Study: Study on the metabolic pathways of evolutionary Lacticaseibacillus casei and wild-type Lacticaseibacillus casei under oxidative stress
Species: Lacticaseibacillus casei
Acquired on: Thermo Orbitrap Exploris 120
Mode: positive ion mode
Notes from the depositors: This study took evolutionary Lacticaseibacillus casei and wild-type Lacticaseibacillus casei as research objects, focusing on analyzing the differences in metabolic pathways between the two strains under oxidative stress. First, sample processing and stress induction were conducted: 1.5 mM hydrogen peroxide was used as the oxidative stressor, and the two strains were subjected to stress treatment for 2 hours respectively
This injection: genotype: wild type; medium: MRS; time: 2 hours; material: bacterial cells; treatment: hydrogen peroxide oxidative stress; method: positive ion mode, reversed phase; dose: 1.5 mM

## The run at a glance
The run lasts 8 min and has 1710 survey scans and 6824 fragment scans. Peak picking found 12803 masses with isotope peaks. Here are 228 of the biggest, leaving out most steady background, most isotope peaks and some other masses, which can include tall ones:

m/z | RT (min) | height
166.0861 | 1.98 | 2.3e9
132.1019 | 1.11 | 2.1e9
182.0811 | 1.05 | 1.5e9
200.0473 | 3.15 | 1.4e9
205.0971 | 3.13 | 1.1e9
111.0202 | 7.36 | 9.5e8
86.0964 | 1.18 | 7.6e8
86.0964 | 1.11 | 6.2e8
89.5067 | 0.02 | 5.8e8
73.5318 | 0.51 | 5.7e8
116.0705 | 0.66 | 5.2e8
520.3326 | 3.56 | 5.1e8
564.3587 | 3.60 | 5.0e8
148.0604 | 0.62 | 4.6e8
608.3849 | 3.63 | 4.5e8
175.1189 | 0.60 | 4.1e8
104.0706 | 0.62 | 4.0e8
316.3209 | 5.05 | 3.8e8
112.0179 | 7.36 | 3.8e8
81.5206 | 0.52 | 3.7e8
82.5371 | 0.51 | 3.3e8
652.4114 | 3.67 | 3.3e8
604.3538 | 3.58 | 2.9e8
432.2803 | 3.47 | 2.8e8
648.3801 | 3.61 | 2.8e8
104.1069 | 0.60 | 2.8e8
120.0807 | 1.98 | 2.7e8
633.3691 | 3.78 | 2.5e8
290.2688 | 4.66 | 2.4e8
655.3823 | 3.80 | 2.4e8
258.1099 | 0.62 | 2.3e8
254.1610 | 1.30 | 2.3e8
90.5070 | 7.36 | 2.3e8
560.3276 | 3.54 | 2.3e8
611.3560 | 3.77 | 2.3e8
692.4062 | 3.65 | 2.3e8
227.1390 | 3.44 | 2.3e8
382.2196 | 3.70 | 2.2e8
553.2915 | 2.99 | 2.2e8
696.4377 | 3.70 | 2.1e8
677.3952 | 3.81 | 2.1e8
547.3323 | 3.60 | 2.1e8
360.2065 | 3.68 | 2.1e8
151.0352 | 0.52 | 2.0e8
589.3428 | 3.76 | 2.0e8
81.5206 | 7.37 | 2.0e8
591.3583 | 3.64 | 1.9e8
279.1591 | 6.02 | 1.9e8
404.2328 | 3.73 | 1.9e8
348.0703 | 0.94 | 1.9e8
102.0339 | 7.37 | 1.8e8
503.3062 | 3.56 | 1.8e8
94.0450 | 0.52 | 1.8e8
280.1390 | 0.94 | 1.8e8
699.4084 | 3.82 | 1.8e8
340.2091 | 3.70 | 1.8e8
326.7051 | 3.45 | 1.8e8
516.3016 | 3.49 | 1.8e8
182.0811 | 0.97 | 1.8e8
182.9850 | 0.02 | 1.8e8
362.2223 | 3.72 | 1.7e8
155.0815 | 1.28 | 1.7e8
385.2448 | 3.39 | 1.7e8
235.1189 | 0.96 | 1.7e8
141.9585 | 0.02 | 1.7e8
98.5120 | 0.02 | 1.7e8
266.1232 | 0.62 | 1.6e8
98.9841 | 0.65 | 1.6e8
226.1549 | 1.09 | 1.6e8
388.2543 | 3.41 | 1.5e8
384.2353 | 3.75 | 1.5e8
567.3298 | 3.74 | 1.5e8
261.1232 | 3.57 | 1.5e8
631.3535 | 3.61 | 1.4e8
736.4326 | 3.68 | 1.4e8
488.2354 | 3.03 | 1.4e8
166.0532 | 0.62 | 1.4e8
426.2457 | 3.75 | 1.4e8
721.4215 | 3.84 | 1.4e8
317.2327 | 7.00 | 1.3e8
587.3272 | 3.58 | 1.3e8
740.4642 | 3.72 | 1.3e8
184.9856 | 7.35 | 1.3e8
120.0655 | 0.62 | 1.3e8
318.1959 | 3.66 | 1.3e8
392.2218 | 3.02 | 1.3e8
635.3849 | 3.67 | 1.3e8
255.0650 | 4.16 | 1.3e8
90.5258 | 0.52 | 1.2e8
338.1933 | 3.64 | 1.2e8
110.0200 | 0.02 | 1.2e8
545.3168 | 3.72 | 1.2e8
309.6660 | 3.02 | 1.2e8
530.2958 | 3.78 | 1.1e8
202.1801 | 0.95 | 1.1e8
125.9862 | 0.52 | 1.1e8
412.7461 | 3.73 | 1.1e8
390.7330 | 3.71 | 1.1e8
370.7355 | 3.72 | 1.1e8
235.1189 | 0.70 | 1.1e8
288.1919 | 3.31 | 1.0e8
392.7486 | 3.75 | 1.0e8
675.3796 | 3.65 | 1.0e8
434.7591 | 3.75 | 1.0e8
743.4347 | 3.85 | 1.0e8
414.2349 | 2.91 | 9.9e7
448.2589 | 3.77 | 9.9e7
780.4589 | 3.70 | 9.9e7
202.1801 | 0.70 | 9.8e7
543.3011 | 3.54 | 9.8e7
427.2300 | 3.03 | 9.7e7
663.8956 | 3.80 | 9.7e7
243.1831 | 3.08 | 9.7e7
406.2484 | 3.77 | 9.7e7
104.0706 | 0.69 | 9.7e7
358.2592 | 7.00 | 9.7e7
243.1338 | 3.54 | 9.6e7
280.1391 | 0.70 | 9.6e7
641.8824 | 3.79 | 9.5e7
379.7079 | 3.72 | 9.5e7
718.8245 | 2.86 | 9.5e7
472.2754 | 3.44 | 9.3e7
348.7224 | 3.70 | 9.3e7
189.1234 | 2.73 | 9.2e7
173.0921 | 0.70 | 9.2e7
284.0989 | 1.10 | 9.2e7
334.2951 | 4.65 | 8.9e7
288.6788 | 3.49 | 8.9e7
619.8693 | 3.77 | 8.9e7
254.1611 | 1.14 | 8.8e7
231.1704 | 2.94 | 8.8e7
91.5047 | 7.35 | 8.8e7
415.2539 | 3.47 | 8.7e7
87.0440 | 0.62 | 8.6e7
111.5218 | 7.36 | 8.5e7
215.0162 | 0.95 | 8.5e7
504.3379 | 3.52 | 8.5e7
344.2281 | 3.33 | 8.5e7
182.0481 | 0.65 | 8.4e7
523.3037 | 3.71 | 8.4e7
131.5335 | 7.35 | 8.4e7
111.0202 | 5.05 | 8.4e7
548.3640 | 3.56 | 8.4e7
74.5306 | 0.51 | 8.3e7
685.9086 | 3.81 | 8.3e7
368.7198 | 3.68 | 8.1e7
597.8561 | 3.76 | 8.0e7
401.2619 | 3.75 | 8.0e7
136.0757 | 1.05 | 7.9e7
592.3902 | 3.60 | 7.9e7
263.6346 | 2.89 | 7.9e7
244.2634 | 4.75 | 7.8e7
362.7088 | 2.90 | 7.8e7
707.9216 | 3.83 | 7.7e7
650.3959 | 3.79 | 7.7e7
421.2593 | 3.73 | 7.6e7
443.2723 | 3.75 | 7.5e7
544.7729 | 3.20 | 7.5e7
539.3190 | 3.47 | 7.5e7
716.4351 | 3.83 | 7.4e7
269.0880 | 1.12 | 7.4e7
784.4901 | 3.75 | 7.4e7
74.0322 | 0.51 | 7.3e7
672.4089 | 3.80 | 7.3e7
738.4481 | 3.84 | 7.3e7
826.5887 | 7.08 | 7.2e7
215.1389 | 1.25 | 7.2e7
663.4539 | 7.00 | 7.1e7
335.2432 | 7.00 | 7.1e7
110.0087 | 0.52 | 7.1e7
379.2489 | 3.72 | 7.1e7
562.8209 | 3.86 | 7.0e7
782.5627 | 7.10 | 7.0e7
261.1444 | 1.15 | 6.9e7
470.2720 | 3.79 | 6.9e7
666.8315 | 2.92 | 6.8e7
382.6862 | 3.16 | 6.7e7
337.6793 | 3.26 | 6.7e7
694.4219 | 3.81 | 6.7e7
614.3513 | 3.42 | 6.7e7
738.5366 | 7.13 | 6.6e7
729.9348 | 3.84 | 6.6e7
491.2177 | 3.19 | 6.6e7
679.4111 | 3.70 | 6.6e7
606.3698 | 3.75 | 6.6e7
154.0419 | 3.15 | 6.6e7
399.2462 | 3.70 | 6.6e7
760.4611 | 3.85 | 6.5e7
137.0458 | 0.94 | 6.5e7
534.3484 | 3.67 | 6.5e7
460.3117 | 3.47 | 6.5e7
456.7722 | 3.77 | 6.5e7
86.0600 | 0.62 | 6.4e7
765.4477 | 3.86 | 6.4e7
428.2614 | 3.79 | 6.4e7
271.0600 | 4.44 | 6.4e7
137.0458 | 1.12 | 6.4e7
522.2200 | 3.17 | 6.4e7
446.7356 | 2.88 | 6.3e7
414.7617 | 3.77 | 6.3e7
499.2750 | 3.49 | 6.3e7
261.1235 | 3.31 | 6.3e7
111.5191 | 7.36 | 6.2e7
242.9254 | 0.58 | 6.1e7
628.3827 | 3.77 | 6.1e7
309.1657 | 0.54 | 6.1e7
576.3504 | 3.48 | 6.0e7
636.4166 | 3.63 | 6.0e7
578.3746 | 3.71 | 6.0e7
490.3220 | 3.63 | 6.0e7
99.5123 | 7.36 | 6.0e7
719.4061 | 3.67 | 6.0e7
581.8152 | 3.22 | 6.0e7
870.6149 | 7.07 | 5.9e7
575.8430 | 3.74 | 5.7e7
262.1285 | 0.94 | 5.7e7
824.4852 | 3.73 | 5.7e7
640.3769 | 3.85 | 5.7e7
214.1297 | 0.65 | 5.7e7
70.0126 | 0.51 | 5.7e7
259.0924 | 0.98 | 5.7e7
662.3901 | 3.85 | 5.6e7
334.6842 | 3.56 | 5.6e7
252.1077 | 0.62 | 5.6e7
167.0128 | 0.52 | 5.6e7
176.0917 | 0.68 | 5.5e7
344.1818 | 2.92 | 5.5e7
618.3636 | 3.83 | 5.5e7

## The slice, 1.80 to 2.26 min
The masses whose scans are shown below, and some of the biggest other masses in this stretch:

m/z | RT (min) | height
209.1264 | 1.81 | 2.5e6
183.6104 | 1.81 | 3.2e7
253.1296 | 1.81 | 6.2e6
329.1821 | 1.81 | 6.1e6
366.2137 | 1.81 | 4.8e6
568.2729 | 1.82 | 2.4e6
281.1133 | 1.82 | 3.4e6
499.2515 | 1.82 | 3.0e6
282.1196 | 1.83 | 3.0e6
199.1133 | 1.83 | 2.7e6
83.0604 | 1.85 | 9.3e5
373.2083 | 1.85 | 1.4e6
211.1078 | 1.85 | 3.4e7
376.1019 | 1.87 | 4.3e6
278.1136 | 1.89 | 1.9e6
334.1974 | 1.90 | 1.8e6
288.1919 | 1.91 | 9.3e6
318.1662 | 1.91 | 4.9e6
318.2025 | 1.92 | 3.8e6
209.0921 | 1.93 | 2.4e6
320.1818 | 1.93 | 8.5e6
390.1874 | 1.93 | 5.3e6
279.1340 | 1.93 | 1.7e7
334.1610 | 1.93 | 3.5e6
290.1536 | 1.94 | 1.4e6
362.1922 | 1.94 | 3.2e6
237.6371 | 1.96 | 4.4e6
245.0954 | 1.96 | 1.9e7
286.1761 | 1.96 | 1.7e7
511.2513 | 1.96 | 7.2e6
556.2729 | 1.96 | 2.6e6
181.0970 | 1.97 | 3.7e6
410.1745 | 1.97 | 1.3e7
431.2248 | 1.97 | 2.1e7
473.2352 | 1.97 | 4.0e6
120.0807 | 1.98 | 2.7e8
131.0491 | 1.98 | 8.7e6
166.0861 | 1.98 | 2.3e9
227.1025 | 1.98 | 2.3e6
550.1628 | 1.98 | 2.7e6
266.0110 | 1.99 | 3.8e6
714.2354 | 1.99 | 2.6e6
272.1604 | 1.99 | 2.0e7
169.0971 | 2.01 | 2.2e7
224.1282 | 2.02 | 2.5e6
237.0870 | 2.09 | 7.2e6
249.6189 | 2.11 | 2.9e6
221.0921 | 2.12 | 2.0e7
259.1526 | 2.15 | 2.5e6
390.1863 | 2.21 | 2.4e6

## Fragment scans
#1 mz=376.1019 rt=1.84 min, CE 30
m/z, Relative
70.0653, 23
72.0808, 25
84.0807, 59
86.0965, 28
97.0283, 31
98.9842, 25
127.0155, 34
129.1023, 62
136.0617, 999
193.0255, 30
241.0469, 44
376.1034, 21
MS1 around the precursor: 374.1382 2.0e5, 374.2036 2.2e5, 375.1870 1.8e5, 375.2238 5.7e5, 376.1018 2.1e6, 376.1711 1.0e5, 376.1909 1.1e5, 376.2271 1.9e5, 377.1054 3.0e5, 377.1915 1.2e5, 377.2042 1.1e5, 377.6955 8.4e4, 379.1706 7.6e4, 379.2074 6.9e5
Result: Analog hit: 3'-AMP | Nc1ncnc2c1ncn2C1OC(CO)C(OP(=O)(O)O)C1O | [M+H]+ | delta +28.0313 | +C2H4. So [M+H]+ of C12H18N5O7P. The link is tentative.
Fragment ions: 97.0283 C5H5O2+ | 98.9842 H4O4P+ | 127.0155 C2H8O4P+ | 136.0617 C5H6N5+ | 193.0255 C6H10O5P+ (C6H9N5O2 lost) | 241.0469 C7H14O7P+ (C5H5N5 lost) | 376.1034 C12H19N5O7P+ (precursor)

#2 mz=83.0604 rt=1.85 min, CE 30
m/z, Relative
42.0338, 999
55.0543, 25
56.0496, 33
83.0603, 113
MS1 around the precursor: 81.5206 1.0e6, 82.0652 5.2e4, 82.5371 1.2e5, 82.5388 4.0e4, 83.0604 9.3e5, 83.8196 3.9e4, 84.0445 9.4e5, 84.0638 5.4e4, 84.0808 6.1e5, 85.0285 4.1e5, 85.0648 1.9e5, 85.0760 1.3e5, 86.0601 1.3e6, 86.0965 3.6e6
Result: The ion is C4H7N2+.
Fragment ions: 42.0338 C2H4N+ (C2H3N lost) | 83.0603 C4H7N2+ (precursor)

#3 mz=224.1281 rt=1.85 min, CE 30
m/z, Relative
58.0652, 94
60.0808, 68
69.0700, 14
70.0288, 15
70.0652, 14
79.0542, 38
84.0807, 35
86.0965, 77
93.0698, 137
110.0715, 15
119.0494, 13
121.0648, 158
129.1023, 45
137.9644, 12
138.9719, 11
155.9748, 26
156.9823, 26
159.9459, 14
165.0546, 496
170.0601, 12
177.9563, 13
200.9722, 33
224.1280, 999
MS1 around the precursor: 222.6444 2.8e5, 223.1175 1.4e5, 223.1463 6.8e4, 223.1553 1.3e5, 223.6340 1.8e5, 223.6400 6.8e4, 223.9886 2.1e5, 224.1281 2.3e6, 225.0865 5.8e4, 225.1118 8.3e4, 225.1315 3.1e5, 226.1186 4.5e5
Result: The ion is C12H18NO3+.
Fragment ions: 58.0652 C3H8N+ (C9H10O3 lost) | 60.0808 C3H10N+ (C9H8O3 lost) | 79.0542 C6H7+ (C6H11NO3 lost) | 84.0807 C5H10N+ (C7H8O3 lost) | 86.0965 C5H12N+ (C7H6O3 lost) | 93.0698 C7H9+ (C5H9NO3 lost) | 121.0648 C8H9O+ (C4H9NO2 lost) | 165.0546 C9H9O3+ (C3H9N lost) | 224.1280 C12H18NO3+ (precursor)

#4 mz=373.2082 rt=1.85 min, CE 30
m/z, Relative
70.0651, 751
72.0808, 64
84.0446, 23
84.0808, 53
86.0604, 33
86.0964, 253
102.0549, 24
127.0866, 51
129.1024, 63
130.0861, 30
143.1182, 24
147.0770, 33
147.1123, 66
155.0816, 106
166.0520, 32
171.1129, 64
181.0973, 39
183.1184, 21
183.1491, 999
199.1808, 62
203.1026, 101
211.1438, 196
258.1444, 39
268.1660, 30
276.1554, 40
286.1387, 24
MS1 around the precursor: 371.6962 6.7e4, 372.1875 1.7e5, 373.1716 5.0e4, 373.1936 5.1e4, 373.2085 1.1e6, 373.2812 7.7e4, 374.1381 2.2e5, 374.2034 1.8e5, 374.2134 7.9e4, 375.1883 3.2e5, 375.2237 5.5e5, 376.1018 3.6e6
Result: Likely formula C16H28N4O6 ([M+H]+, ion C16H29N4O6+). Class: Polypeptides.
Chance of each structure for C16H28N4O6 [M+H]+: 0.11 CCC(C)C(NC(=O)C1CCCN1)C(=O)NCC(=O)NC(CO)C(=O)O (in silico) | 0.03 CC(C)CC(NC(=O)C1CCCN1)C(=O)NCC(=O)NC(CO)C(=O)O (in silico) | 0.86 none of these
Fragment ions: 70.0651 C4H8N+ | 72.0808 C4H10N+ | 84.0808 C5H10N+ | 86.0964 C5H12N+ | 127.0866 C6H11N2O+ | 129.1024 C6H13N2O+ | 147.1123 C6H15N2O2+ | 155.0816 C7H11N2O2+ | 171.1129 C8H15N2O2+ | 183.1491 C10H19N2O+ (C6H10N2O5 lost) | 199.1808 C11H23N2O+ (C5H6N2O5 lost) | 203.1026 C8H15N2O4+ (C8H14N2O2 lost) | 211.1438 C11H19N2O2+ (C5H10N2O4 lost)

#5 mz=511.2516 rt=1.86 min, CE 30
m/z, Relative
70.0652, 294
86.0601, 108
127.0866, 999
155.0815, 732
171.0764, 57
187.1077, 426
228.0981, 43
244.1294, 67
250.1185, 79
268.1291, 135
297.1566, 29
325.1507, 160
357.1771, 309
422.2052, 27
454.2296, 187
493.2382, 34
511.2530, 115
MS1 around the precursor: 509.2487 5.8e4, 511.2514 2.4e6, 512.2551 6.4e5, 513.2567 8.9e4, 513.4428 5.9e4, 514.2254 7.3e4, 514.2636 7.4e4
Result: The ion is C22H35N6O8+.
Fragment ions: 70.0652 C4H8N+ | 86.0601 C4H8NO+ | 127.0866 C6H11N2O+ | 155.0815 C7H11N2O2+ | 171.0764 C7H11N2O3+ | 187.1077 C8H15N2O3+ | 228.0981 C9H14N3O4+ | 244.1294 C10H18N3O4+ | 250.1185 C12H16N3O3+ | 268.1291 C12H18N3O4+ | 325.1507 C14H21N4O5+ (C8H14N2O3 lost) | 357.1771 C15H25N4O6+ (C7H10N2O2 lost) | 454.2296 C20H32N5O7+ (C2H3NO lost) | 511.2530 C22H35N6O8+ (precursor)

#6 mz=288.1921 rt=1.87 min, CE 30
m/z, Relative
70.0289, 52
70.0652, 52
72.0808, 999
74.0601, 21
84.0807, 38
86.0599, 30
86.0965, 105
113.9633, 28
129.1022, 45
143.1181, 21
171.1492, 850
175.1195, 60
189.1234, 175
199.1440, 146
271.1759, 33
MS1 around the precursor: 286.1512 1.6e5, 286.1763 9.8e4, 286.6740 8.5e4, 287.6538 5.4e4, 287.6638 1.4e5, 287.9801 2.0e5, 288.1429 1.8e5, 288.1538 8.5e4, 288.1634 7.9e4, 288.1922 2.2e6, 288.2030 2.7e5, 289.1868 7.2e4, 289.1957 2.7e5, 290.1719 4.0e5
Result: Likely formula C13H25N3O4 ([M+H]+, ion C13H26N3O4+).
Chance of each structure for C13H25N3O4 [M+H]+: 0.27 Val-Val-Ala, CC(NC(=O)C(NC(=O)C(N)C(C)C)C(C)C)C(=O)O | 0.07 Val-Ala-Val, CC(NC(=O)C(N)C(C)C)C(=O)NC(C(=O)O)C(C)C | 0.66 none of these
Fragment ions: 70.0289 C3H4NO+ | 70.0652 C4H8N+ | 72.0808 C4H10N+ | 86.0965 C5H12N+ | 129.1022 C6H13N2O+ (C7H13NO3 lost) | 171.1492 C9H19N2O+ (C4H7NO3 lost) | 189.1234 C8H17N2O3+ (C5H9NO lost) | 199.1440 C10H19N2O2+ (C3H7NO2 lost)

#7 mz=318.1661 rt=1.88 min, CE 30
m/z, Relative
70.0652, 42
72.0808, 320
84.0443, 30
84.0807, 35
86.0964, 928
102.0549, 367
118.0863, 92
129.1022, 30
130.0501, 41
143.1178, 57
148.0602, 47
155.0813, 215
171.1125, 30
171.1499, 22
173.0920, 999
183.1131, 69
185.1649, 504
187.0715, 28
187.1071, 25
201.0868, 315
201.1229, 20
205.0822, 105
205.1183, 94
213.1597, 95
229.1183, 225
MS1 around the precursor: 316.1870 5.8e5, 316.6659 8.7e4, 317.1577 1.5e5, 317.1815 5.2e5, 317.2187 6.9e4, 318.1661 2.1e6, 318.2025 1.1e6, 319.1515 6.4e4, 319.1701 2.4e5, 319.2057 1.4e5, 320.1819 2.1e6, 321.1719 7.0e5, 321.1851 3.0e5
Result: Likely formula C13H23N3O6 ([M+H]+, ion C13H24N3O6+).
Chance of each structure for C13H23N3O6 [M+H]+: 0.32 Ala-Glu-Val, CC(N)C(=O)NC(CCC(=O)O)C(=O)NC(C(=O)O)C(C)C | 0.68 none of these
Fragment ions: 70.0652 C4H8N+ | 72.0808 C4H10N+ | 86.0964 C5H12N+ | 102.0549 C4H8NO2+ | 118.0863 C5H12NO2+ | 130.0501 C5H8NO3+ (C8H16N2O3 lost) | 143.1178 C7H15N2O+ (C6H9NO5 lost) | 148.0602 C5H10NO4+ (C8H14N2O2 lost) | 155.0813 C7H11N2O2+ (C6H13NO4 lost) | 173.0920 C7H13N2O3+ (C6H11NO3 lost) | 183.1131 C9H15N2O2+ (C4H9NO4 lost) | 185.1649 C10H21N2O+ (C3H3NO5 lost) | 201.0868 C8H13N2O4+ (C5H11NO2 lost) | 205.0822 C7H13N2O5+ (C6H11NO lost) | 205.1183 C8H17N2O4+ (C5H7NO2 lost) | 213.1597 C11H21N2O2+ (C2H3NO4 lost) | 229.1183 C10H17N2O4+ (C3H7NO2 lost)

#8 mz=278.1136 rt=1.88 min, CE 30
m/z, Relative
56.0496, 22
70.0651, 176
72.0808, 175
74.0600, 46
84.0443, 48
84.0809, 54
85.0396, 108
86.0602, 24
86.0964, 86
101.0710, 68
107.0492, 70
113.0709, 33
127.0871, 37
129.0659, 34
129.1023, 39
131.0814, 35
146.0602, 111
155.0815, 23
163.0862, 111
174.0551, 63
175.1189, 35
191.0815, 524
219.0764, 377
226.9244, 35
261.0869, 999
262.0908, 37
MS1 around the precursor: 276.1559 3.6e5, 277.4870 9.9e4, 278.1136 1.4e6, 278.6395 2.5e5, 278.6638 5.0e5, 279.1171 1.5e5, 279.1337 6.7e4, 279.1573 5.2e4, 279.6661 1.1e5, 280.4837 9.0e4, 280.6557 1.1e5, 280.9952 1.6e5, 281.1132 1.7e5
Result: Likely formula C13H15N3O4 ([M+H]+, ion C13H16N3O4+).
Chance of each structure: 0.20 NC(=O)CC1NC(=O)C(Cc2ccc(O)cc2)NC1=O as [M+H]+ (in silico) | 0.04 CC(=O)N1CC(=O)NC(=Cc2ccc(O)cc2)C1=O as [M+NH4]+ | 0.76 none of these
Fragment ions: 70.0651 C4H8N+ | 72.0808 C4H10N+ | 74.0600 C3H8NO+ | 84.0443 C4H6NO+ (C9H10N2O3 lost) | 84.0809 C5H10N+ (C8H6N2O4 lost) | 85.0396 C3H5N2O+ (C10H11NO3 lost) | 86.0964 C5H12N+ (C8H4N2O4 lost) | 101.0710 C4H9N2O+ (C9H7NO3 lost) | 107.0492 C7H7O+ (C6H9N3O3 lost) | 146.0602 C9H8NO+ (C4H8N2O3 lost) | 163.0862 C9H11N2O+ (C4H5NO3 lost) | 174.0551 C10H8NO2+ (C3H8N2O2 lost) | 191.0815 C10H11N2O2+ (C3H5NO2 lost) | 219.0764 C11H11N2O3+ (C2H5NO lost) | 261.0869 C13H13N2O4+ (NH3 lost)

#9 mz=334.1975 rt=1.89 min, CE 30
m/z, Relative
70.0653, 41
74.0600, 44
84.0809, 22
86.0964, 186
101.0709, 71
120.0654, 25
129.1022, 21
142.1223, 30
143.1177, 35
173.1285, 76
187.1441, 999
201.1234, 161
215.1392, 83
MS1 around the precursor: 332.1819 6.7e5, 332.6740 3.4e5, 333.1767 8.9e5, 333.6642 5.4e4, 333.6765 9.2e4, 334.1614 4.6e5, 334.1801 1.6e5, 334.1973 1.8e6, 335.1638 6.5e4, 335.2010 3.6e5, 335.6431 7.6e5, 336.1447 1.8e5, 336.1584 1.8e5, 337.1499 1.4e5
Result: Likely formula C14H27N3O6 ([M+H]+, ion C14H28N3O6+).
Chance of each structure for C14H27N3O6 [M+H]+: 0.19 Thr-Leu-Thr, CC(C)CC(NC(=O)C(N)C(C)O)C(=O)NC(C(=O)O)C(C)O | 0.11 Thr-Ile-Thr, CCC(C)C(NC(=O)C(N)C(C)O)C(=O)NC(C(=O)O)C(C)O | 0.70 none of these
Fragment ions: 70.0653 C4H8N+ | 74.0600 C3H8NO+ | 86.0964 C5H12N+ | 101.0709 C4H9N2O+ | 173.1285 C8H17N2O2+ (C6H11NO4 lost) | 187.1441 C9H19N2O2+ (C5H9NO4 lost) | 201.1234 C9H17N2O3+ (C5H11NO3 lost) | 215.1392 C10H19N2O3+ (C4H9NO3 lost)

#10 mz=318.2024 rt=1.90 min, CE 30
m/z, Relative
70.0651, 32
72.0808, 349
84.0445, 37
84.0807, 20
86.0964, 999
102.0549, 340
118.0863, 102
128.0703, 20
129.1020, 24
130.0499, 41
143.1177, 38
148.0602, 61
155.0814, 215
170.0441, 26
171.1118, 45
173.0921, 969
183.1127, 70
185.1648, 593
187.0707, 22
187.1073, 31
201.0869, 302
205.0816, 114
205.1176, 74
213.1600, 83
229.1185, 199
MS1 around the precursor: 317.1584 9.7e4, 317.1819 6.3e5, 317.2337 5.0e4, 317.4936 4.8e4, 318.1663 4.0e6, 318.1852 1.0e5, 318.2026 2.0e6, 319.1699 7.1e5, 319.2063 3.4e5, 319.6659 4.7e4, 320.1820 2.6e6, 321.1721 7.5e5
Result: Likely formula C14H27N3O5 ([M+H]+, ion C14H28N3O5+).
Fragment ions: 72.0808 C4H10N+ | 86.0964 C5H12N+ | 102.0549 C4H8NO2+ | 118.0863 C5H12NO2+ | 130.0499 C5H8NO3+ (C9H20N2O2 lost) | 148.0602 C5H10NO4+ (C9H18N2O lost) | 155.0814 C7H11N2O2+ (C7H17NO3 lost) | 173.0921 C7H13N2O3+ (C7H15NO2 lost) | 183.1127 C9H15N2O2+ (C5H13NO3 lost) | 185.1648 C10H21N2O+ (C4H7NO4 lost) | 201.0869 C8H13N2O4+ (C6H15NO lost) | 205.0816 C7H13N2O5+ (C7H15N lost) | 205.1176 C8H17N2O4+ (C6H11NO lost) | 213.1600 C11H21N2O2+ (C3H7NO3 lost) | 229.1185 C10H17N2O4+ (C4H11NO lost)

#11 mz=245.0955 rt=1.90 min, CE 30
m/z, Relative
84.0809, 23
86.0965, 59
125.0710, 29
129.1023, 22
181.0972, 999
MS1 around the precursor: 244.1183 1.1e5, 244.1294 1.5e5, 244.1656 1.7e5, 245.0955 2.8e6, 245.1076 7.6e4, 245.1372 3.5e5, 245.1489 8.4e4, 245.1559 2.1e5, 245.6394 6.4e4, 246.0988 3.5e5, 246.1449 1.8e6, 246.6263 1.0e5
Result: The ion is C10H17N2O3S+.
Fragment ions: 86.0965 C5H12N+ (C5H5NO3S lost) | 181.0972 C9H13N2O2+ (CH4OS lost)

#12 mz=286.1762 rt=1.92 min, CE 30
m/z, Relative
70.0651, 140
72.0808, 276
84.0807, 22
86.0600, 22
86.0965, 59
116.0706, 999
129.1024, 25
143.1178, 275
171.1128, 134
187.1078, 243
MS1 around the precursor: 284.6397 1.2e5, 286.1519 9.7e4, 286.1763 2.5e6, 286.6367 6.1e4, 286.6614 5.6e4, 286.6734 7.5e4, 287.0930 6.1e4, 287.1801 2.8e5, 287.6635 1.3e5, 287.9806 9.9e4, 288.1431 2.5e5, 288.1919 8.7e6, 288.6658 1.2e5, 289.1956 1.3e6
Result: Likely formula C13H23N3O4 ([M+H]+, ion C13H24N3O4+). Class: Carboxylic acids and derivatives.
Chance of each structure for C13H23N3O4 [M+H]+: 0.51 Ala-Val-Pro, CC(N)C(=O)NC(C(=O)N1CCCC1C(=O)O)C(C)C | 0.04 Val-Ala-Pro, CC(NC(=O)C(N)C(C)C)C(=O)N1CCCC1C(=O)O | 0.04 CC(C)CC(N)C(=O)NCC(=O)N1CCCC1C(=O)O | 0.41 none of these
Fragment ions: 70.0651 C4H8N+ | 72.0808 C4H10N+ | 86.0965 C5H12N+ | 116.0706 C5H10NO2+ (C8H14N2O2 lost) | 143.1178 C7H15N2O+ (C6H9NO3 lost) | 171.1128 C8H15N2O2+ (C5H9NO2 lost) | 187.1078 C8H15N2O3+ (C5H9NO lost)

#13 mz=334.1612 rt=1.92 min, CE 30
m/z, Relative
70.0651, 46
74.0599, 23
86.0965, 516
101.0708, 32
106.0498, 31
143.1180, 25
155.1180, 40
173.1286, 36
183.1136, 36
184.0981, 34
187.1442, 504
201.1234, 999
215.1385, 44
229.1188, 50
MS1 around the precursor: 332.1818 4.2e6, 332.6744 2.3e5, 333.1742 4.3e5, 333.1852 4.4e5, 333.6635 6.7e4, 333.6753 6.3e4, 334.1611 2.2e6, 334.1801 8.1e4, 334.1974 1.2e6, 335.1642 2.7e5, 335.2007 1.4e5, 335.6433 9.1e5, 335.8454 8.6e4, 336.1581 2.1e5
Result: Likely formula C13H23N3O7 ([M+H]+, ion C13H24N3O7+).
Fragment ions: 70.0651 C4H8N+ | 86.0965 C5H12N+ | 155.1180 C8H15N2O+ (C5H9NO6 lost) | 187.1442 C9H19N2O2+ (C4H5NO5 lost) | 201.1234 C9H17N2O3+ (C4H7NO4 lost) | 215.1385 C10H19N2O3+ (C3H5NO4 lost) | 229.1188 C10H17N2O4+ (C3H7NO3 lost)

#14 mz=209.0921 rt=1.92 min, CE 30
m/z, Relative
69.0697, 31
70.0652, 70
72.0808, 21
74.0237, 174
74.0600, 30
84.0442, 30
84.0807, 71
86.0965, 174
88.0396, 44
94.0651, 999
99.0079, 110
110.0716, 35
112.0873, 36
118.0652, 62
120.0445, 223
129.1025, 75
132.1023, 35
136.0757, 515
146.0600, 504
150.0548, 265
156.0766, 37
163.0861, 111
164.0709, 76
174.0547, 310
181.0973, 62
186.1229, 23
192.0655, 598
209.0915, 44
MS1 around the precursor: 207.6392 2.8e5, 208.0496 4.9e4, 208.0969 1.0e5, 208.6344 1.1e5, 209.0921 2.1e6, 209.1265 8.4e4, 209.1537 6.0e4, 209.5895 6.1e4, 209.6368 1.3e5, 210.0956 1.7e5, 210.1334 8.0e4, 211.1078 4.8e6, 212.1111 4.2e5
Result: Putatively Kynurenine (C10H12N2O3, [M+H]+): Nc1ccccc1C(=O)CC(N)C(=O)O Regioisomers cannot be ruled out by MS2.
Fragment ions: 74.0237 C2H4NO2+ (C8H9NO lost) | 88.0396 C3H6NO2+ (C7H7NO lost) | 94.0651 C6H8N+ from *c1ccccc1N | 99.0079 C4H3O3+ (C6H10N2 lost) | 118.0652 C8H8N+ (C2H5NO3 lost) | 120.0445 C7H6NO+ from *C(=O)c1ccccc1N | 136.0757 C8H10NO+ from *CC(=O)c1ccccc1N | 146.0600 C9H8NO+ (CH5NO2 lost) | 150.0548 C8H8NO2+ (C2H5NO lost) | 163.0861 C9H11N2O+ (CH2O2 lost) | 164.0709 C9H10NO2+ (CH3NO lost) | 174.0547 C10H8NO2+ (H2O + NH3 lost) | 192.0655 C10H10NO3+ (NH3 lost) | 209.0915 C10H13N2O3+ (precursor)

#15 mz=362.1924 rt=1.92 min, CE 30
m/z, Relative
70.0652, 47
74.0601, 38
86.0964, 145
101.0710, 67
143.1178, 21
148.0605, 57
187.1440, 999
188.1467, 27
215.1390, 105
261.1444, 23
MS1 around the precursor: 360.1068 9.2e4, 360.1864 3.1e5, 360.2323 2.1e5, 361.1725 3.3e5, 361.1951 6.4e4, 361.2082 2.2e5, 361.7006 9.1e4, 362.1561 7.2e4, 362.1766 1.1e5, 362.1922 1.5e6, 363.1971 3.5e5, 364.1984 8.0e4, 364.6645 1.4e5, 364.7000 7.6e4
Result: Likely formula C15H27N3O7 ([M+H]+, ion C15H28N3O7+).
Fragment ions: 70.0652 C4H8N+ | 86.0964 C5H12N+ | 101.0710 C4H9N2O+ | 148.0605 C5H10NO4+ | 187.1440 C9H19N2O2+ (C6H9NO5 lost) | 215.1390 C10H19N2O3+ (C5H9NO4 lost)

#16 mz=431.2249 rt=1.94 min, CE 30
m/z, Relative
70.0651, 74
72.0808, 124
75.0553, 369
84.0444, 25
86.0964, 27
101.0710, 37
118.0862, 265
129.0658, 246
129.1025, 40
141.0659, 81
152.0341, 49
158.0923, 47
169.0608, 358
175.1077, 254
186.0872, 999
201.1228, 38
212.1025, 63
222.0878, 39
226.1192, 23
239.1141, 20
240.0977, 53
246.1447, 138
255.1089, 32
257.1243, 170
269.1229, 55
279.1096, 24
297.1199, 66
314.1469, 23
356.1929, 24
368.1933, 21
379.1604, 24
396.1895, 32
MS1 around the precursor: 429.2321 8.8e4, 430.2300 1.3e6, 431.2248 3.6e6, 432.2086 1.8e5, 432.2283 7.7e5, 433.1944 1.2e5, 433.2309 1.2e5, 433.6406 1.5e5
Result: Likely formula C17H30N6O7 ([M+H]+, ion C17H31N6O7+).
Chance of each structure for C17H30N6O7 [M+H]+: 0.12 CC(NC(=O)C(CCC(N)=O)NC(=O)CN)C(=O)NCC(=O)NC(C(=O)O)C(C)C (in silico) | 0.03 CC(NC(=O)CN)C(=O)NCC(=O)NC(C)C(=O)NCC(=O)NC(C(=O)O)C(C)C | 0.85 none of these
Fragment ions: 70.0651 C4H8N+ | 72.0808 C4H10N+ | 75.0553 C2H7N2O+ | 118.0862 C5H12NO2+ | 129.0658 C5H9N2O2+ | 141.0659 C6H9N2O2+ | 152.0341 C7H6NO3+ | 158.0923 C6H12N3O2+ | 169.0608 C7H9N2O3+ | 175.1077 C7H15N2O3+ | 186.0872 C7H12N3O3+ | 212.1025 C9H14N3O3+ | 240.0977 C10H14N3O4+ (C7H17N3O3 lost) | 246.1447 C10H20N3O4+ (C7H11N3O3 lost) | 257.1243 C10H17N4O4+ (C7H14N2O3 lost) | 297.1199 C12H17N4O5+ (C5H14N2O2 lost)

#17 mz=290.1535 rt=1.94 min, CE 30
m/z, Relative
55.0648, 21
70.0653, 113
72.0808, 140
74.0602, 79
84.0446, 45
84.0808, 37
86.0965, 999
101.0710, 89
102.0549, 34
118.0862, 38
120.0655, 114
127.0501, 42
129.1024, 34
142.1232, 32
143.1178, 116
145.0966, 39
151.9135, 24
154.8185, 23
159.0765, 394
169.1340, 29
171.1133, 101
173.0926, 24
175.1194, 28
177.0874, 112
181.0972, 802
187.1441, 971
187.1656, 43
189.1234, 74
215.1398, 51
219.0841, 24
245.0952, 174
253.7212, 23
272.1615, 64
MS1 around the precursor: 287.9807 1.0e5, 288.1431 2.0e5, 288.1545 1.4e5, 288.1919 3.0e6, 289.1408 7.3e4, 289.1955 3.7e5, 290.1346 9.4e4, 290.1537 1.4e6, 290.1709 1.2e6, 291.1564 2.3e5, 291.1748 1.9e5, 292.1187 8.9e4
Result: Losses from the precursor: C2H7N to 245.0952. Low-mass fragments fit 159.0765 C6H11N2O3+, 143.1178 C7H15N2O+, 120.0655 C4H10NO3+, 101.0710 C4H9N2O+, 86.0965 C5H12N+, 74.0602 C3H8NO+, 72.0808 C4H10N+, 70.0653 C4H8N+. Formula candidates: C12H24N3O3S+, score 0.47.

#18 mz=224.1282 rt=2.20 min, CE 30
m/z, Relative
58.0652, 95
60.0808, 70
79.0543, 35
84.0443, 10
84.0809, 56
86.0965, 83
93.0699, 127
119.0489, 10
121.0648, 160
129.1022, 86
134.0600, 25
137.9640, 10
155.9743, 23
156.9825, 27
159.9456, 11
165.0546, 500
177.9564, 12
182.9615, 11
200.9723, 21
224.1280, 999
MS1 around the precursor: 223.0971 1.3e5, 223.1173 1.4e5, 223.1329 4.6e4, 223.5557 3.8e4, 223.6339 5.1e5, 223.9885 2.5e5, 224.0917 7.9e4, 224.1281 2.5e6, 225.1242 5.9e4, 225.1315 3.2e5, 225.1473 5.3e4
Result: The ion is C12H18NO3+.
Fragment ions: 58.0652 C3H8N+ (C9H10O3 lost) | 60.0808 C3H10N+ (C9H8O3 lost) | 79.0543 C6H7+ (C6H11NO3 lost) | 84.0809 C5H10N+ (C7H8O3 lost) | 86.0965 C5H12N+ (C7H6O3 lost) | 93.0699 C7H9+ (C5H9NO3 lost) | 121.0648 C8H9O+ (C4H9NO2 lost) | 134.0600 C8H8NO+ (C4H10O2 lost) | 165.0546 C9H9O3+ (C3H9N lost)

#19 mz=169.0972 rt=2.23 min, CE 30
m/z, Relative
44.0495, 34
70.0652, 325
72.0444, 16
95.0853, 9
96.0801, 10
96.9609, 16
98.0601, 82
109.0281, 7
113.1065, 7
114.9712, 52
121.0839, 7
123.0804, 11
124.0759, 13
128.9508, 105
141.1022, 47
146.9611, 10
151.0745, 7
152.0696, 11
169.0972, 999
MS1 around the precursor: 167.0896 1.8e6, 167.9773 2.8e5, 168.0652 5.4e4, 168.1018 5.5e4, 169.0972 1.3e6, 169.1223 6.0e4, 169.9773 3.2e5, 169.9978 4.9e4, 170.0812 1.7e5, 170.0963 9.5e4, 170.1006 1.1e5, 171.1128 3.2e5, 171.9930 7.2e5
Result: Likely formula C8H12N2O2 ([M+H]+, ion C8H13N2O2+). Class: Carboxylic acids and derivatives.
Chance of each structure for C8H12N2O2 [M+H]+: 0.50 Cyclo(-Ala-Pro), CC1N=C(O)C2CCCN2C1=O | 0.03 CC1C(=O)NC(=O)C2CCCN12 | 0.47 none of these
Fragment ions: 44.0495 C2H6N+ (C6H7NO2 lost) | 70.0652 C4H8N+ (C4H5NO2 lost) | 72.0444 C3H6NO+ (C5H7NO lost) | 98.0601 C5H8NO+ (C3H5NO lost) | 141.1022 C7H13N2O+ (CO lost) | 169.0972 C8H13N2O2+ (precursor)

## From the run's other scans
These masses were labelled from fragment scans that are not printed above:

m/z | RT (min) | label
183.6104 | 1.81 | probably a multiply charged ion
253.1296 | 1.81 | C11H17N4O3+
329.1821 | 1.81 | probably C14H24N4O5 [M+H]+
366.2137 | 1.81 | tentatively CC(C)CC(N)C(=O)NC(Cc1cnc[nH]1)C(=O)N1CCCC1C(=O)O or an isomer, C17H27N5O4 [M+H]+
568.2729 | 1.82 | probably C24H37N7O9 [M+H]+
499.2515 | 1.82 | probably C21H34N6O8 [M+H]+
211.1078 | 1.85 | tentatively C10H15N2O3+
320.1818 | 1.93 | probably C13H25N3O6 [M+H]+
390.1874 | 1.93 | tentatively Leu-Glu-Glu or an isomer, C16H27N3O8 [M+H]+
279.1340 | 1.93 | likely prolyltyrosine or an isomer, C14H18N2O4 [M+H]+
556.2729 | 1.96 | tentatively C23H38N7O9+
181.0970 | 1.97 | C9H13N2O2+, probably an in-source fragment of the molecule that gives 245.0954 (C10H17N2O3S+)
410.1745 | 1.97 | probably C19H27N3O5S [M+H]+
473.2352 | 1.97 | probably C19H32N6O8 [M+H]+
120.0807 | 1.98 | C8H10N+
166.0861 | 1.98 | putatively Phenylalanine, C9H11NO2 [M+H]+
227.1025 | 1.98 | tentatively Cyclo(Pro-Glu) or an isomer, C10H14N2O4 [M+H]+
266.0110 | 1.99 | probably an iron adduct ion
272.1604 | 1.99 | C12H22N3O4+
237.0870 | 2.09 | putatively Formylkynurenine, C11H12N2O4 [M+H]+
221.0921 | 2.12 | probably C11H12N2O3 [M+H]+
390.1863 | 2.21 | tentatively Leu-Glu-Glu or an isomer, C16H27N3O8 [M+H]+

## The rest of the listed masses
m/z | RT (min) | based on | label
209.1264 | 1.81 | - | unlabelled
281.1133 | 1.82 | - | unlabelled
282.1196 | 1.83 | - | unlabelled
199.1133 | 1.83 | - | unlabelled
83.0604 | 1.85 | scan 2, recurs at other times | C4H7N2+ (perhaps background, or a peak's tail)
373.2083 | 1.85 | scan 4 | probably C16H28N4O6 [M+H]+
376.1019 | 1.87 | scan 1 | probably C12H18N5O7P [M+H]+
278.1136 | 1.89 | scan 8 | probably C13H15N3O4 [M+H]+
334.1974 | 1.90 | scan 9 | probably C14H27N3O6 [M+H]+
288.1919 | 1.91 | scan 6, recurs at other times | probably C13H25N3O4 [M+H]+ (perhaps background, or a peak's tail)
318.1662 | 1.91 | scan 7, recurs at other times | probably C13H23N3O6 [M+H]+ (perhaps background, or a peak's tail)
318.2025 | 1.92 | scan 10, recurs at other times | probably C14H27N3O5 [M+H]+ (perhaps background, or a peak's tail)
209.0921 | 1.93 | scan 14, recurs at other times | putatively Kynurenine, C10H12N2O3 [M+H]+ (perhaps background, or a peak's tail)
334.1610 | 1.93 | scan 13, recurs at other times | probably C13H23N3O7 [M+H]+ (perhaps background, or a peak's tail)
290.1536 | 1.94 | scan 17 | unlabelled
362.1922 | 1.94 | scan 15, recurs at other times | probably C15H27N3O7 [M+H]+ (perhaps background, or a peak's tail)
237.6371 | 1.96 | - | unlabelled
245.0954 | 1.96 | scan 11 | C10H17N2O3S+
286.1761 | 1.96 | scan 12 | probably C13H23N3O4 [M+H]+
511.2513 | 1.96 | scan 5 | C22H35N6O8+
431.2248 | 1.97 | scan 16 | probably C17H30N6O7 [M+H]+
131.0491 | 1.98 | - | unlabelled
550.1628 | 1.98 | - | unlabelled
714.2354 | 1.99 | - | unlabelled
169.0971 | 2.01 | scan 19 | probably C8H12N2O2 [M+H]+
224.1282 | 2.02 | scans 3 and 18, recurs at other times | C12H18NO3+ (perhaps background, or a peak's tail)
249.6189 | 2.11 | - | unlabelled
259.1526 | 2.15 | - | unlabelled